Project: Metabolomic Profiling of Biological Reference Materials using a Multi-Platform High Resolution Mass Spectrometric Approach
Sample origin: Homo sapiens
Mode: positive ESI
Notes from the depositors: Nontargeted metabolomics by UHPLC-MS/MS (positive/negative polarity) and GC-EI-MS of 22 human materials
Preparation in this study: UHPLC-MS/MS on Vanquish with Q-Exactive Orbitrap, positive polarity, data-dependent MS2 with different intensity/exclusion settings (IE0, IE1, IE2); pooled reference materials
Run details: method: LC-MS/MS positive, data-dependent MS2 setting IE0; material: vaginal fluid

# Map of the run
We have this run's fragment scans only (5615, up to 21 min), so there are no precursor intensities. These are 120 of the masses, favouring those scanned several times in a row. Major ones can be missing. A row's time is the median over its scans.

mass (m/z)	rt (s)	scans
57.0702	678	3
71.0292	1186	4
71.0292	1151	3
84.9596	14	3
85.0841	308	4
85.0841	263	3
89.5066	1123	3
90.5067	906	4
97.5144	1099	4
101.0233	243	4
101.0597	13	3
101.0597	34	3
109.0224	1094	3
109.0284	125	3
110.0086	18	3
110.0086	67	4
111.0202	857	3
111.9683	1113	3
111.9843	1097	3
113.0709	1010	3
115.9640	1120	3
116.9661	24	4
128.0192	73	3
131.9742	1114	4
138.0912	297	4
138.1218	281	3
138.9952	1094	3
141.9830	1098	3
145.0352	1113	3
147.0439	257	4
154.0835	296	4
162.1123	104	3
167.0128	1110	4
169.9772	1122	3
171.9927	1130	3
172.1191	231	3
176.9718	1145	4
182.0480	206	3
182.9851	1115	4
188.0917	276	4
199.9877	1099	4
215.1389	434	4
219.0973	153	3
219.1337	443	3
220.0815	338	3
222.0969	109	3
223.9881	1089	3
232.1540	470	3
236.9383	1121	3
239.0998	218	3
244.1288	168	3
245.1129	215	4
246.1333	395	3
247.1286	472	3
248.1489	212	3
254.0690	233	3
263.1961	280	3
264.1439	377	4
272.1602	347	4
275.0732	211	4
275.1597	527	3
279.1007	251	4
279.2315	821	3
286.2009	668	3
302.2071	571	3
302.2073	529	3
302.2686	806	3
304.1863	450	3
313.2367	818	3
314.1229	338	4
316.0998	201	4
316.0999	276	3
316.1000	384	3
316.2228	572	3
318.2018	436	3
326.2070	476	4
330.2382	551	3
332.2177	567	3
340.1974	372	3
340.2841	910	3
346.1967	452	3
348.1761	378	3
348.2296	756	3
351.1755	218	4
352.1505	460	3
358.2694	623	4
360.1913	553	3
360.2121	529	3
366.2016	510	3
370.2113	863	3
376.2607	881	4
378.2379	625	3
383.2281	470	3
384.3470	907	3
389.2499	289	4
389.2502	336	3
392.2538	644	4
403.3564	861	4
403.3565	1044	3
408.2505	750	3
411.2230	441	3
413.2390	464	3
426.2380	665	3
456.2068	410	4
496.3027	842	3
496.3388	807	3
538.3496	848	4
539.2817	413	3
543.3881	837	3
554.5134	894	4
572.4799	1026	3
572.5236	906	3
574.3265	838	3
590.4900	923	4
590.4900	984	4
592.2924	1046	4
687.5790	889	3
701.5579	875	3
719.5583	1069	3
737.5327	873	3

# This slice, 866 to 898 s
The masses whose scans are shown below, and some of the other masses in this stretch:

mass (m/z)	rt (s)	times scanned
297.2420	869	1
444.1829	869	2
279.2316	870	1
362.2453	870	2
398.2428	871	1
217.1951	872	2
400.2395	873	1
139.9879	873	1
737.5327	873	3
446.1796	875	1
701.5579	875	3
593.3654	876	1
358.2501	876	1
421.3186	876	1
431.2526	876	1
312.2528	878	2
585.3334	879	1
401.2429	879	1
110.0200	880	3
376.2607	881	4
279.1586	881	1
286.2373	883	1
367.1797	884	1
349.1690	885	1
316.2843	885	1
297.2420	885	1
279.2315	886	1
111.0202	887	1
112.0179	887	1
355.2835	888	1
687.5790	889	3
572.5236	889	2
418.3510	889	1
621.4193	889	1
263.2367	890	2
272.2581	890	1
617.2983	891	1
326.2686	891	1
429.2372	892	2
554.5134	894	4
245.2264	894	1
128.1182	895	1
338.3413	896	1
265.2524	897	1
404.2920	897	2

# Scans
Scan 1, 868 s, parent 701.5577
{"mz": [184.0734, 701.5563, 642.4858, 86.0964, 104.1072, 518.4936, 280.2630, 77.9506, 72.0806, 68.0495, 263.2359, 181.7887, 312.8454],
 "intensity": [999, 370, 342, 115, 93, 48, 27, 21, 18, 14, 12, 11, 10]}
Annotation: Neutral losses: C3H9N to 642.4858. Fragment formulas: 642.4858 C36H69NO6P+, 184.0734 C5H15NO4P+, 86.0964 C5H12N+. Likely the lipid SM 34:2;O2 (C39H77N2O6P, [M+H]+).

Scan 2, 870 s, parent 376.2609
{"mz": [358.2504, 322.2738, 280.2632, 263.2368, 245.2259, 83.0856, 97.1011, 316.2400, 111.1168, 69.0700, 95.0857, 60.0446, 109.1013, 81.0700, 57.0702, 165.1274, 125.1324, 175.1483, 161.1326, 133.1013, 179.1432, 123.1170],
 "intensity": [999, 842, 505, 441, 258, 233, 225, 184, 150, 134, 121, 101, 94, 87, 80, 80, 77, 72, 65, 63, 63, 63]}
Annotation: Neutral losses: H2O to 358.2504, C2H4O2 to 316.2400. Fragment formulas: 358.2504 C20H37ClNO2+, 322.2738 C20H36NO2+. Ion formula probably C20H39ClNO3+.

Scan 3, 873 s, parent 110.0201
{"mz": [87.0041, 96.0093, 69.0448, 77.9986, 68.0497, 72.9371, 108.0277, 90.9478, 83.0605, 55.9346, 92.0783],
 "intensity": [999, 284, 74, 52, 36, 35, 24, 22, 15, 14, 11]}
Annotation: Likely inorganic or metal-containing ion. A better scan would help confirm this.

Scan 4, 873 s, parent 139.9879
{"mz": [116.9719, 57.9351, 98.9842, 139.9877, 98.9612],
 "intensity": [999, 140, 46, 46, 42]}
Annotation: Likely inorganic or metal-containing ion.

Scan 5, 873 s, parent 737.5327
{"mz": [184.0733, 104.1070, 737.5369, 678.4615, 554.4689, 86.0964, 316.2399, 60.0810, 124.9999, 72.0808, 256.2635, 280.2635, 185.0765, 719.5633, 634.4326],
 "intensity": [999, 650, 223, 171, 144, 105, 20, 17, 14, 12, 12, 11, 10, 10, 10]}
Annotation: Neutral losses: C3H9N to 678.4615. By mass alone: 104.1070 C5H14NO+, 86.0964 C5H12N+. Possible markers: 104.1070 (choline). No confident formula. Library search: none.

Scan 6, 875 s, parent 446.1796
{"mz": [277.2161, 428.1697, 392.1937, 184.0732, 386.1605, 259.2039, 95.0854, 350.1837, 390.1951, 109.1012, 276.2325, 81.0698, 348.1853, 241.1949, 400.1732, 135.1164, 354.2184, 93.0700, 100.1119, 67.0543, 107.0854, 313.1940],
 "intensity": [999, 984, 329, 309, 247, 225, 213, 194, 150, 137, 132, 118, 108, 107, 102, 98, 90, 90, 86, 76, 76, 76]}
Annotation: Neutral losses: H2O to 428.1697. By mass alone: 135.1164 C10H15+, 109.1012 C8H13+, 95.0854 C7H11+, 93.0700 C7H9+, 81.0698 C6H9+. No confident formula. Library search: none.

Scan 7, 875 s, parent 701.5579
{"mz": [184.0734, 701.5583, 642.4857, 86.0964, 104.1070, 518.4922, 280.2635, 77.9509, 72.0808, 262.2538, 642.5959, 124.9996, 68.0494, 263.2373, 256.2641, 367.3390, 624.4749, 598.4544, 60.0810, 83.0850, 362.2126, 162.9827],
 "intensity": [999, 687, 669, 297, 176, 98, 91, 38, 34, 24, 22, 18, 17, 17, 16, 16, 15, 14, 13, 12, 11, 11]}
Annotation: Neutral losses: C3H9N to 642.4857. Assigned ions: 642.4857 C36H69NO6P+, 518.4922 C34H64NO2+, 280.2635 C18H34NO+, 184.0734 C5H15NO4P+, 104.1070 C5H14NO+, 86.0964 C5H12N+. Likely the lipid SM 34:2;O2 (C39H77N2O6P, [M+H]+).

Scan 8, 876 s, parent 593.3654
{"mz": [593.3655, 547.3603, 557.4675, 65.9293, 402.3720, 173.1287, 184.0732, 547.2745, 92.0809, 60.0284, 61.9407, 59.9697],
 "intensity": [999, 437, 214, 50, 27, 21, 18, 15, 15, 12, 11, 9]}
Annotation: Neutral losses: CH2O2 to 547.3603. Ion formula probably C28H58KO10+. This ion alone may not settle the call.

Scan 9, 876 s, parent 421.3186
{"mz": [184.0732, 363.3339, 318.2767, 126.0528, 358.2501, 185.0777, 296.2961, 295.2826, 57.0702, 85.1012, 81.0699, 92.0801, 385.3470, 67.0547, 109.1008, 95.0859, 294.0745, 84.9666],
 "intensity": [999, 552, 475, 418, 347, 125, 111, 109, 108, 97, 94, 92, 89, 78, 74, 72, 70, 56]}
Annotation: By mass alone: 109.1008 C8H13+, 85.1012 C6H13+, 81.0699 C6H9+, 67.0547 C5H7+, 57.0702 C4H9+. No confident formula. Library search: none.

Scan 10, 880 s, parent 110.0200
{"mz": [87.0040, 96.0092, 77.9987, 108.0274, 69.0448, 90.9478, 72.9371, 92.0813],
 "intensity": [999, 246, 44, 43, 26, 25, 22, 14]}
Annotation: Likely inorganic or metal-containing ion.

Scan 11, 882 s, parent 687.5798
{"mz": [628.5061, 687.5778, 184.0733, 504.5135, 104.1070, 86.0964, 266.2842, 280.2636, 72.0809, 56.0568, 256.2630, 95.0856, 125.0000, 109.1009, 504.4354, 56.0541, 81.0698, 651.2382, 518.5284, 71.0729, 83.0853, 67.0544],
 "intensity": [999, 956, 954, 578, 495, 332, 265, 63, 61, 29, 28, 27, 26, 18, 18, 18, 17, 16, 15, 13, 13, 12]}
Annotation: Neutral losses: C3H9N to 628.5061. Peaks explained: 628.5061 C36H71NO5P+, 184.0733 C5H15NO4P+. Likely the lipid SM 34:0;O2 (C39H81N2O6P, [M+H-H2O]+).

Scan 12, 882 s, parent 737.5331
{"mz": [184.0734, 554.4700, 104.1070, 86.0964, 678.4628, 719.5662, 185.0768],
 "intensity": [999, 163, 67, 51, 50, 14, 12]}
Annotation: By mass alone: 104.1070 C5H14NO+, 86.0964 C5H12N+. No confident formula. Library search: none.

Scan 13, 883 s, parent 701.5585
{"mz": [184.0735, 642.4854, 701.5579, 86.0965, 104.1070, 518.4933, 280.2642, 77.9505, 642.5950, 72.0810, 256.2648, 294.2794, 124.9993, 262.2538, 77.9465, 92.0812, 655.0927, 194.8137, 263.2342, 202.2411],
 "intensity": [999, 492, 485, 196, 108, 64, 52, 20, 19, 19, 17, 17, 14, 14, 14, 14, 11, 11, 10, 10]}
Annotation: Neutral losses: C3H9N to 642.4854. Fragment formulas: 642.4854 C36H69NO6P+, 184.0735 C5H15NO4P+, 104.1070 C5H14NO+, 86.0965 C5H12N+. Likely the lipid SM 34:2;O2 (C39H77N2O6P, [M+H]+).

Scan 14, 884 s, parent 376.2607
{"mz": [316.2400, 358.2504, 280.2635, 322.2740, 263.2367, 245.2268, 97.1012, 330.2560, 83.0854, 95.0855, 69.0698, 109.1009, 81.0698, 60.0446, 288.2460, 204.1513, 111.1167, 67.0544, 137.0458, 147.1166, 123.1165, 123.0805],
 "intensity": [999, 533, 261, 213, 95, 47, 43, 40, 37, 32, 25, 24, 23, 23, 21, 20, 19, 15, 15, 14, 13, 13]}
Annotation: Neutral losses: H2O to 358.2504, C2H4O2 to 316.2400. Ion formula probably C20H39ClNO3+.

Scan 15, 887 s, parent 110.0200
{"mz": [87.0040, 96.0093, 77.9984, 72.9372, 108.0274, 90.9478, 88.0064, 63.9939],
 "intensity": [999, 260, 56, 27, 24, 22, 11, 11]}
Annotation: Likely inorganic or metal-containing ion.

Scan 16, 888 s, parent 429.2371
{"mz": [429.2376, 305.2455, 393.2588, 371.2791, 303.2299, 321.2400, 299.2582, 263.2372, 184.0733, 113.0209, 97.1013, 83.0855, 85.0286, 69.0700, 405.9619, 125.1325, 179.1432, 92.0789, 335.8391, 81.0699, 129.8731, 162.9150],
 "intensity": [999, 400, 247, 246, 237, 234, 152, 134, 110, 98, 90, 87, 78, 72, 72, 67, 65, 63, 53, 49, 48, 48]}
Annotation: By mass alone: 125.1325 C9H17+, 97.1013 C7H13+, 85.0286 C4H5O2+, 83.0855 C6H11+, 69.0700 C5H9+. No confident formula. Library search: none.

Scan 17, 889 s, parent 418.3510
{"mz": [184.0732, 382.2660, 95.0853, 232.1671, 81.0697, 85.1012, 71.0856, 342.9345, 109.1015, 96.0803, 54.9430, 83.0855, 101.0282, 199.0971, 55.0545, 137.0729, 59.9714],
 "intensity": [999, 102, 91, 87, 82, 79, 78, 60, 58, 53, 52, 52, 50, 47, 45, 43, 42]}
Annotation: By mass alone: 109.1015 C8H13+, 95.0853 C7H11+, 85.1012 C6H13+, 81.0697 C6H9+, 71.0856 C5H11+. No confident formula. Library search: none.

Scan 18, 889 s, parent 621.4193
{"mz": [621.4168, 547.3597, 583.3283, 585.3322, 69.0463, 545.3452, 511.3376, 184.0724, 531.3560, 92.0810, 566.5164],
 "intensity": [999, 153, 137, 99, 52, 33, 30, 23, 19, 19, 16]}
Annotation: Ion formula C30H62NaO11+; adduct and structure open. This ion alone may not settle the call.

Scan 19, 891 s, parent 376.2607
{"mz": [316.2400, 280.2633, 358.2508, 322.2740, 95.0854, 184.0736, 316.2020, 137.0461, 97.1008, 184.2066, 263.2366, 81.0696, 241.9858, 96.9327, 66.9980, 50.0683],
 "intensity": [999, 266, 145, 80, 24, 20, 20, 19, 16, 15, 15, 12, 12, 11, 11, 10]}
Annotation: Neutral losses: H2O to 358.2508, C2H4O2 to 316.2400. Ranked ion formulas (unconfirmed): C19H39NO4P+ 0.64. If right, neutral C19H38NO4P, [M+H]+. If C19H39NO4P+: peaks explained: 358.2508 C19H37NO3P+, 280.2633 C18H34NO+. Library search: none.

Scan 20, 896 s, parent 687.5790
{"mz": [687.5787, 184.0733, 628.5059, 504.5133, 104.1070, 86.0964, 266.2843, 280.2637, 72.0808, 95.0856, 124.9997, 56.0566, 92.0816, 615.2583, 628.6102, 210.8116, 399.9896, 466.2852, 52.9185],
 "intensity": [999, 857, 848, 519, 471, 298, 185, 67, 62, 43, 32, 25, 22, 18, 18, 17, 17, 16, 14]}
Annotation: Neutral losses: C3H9N to 628.5059. Likely the lipid SM 34:0;O2 (C39H81N2O6P, [M+H-H2O]+).

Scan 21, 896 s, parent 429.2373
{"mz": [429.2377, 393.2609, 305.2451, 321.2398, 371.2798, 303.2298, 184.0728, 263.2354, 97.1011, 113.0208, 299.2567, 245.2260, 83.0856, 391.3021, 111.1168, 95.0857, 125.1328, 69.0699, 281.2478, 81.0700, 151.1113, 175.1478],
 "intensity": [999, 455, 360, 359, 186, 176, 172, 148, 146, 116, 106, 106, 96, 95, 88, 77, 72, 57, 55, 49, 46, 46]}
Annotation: Neutral losses: HCl to 393.2609. By mass alone: 125.1328 C9H17+, 111.1168 C8H15+, 97.1011 C7H13+, 95.0857 C7H11+, 83.0856 C6H11+. No confident formula. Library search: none.

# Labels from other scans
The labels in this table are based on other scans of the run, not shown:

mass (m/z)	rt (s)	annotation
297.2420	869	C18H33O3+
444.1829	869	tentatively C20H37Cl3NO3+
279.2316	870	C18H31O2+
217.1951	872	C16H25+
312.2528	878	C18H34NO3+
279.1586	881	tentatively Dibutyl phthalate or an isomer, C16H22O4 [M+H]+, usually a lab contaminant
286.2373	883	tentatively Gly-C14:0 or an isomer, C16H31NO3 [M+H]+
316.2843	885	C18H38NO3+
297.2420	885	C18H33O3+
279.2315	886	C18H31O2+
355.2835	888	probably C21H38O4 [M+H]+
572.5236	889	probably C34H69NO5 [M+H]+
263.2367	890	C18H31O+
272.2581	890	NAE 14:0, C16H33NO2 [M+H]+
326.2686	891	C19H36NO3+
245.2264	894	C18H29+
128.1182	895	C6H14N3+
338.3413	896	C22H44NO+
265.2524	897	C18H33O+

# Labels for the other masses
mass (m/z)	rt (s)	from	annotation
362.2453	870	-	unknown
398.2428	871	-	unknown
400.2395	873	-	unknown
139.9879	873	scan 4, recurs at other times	probably an inorganic or metal-containing ion (perhaps background, or a peak's tail)
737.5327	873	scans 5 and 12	unknown
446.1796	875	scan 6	unknown
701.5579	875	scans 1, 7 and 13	likely SM 34:2;O2, C39H77N2O6P [M+H]+
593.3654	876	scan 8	tentatively C28H58KO10+
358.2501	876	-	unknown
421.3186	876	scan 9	unknown
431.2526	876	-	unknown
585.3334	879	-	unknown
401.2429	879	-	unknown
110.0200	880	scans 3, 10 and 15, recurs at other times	probably an inorganic or metal-containing ion (perhaps background, or a peak's tail)
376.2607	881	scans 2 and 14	tentatively C20H39ClNO3+
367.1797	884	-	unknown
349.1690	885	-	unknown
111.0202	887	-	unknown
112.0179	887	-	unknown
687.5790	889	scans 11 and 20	likely SM 34:0;O2, C39H81N2O6P [M+H-H2O]+
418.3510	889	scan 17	unknown
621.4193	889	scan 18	probably C30H62NaO11+
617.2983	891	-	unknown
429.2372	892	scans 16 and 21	unknown
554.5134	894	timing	probably [M+H-H2O]+ of the molecule that gives 572.5236 (C34H69NO5)
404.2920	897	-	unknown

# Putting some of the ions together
- At 889 s, 2 masses probably come from one molecule, C34H69NO5: 572.5236 [M+H]+ and 554.5134 [M+H-H2O]+.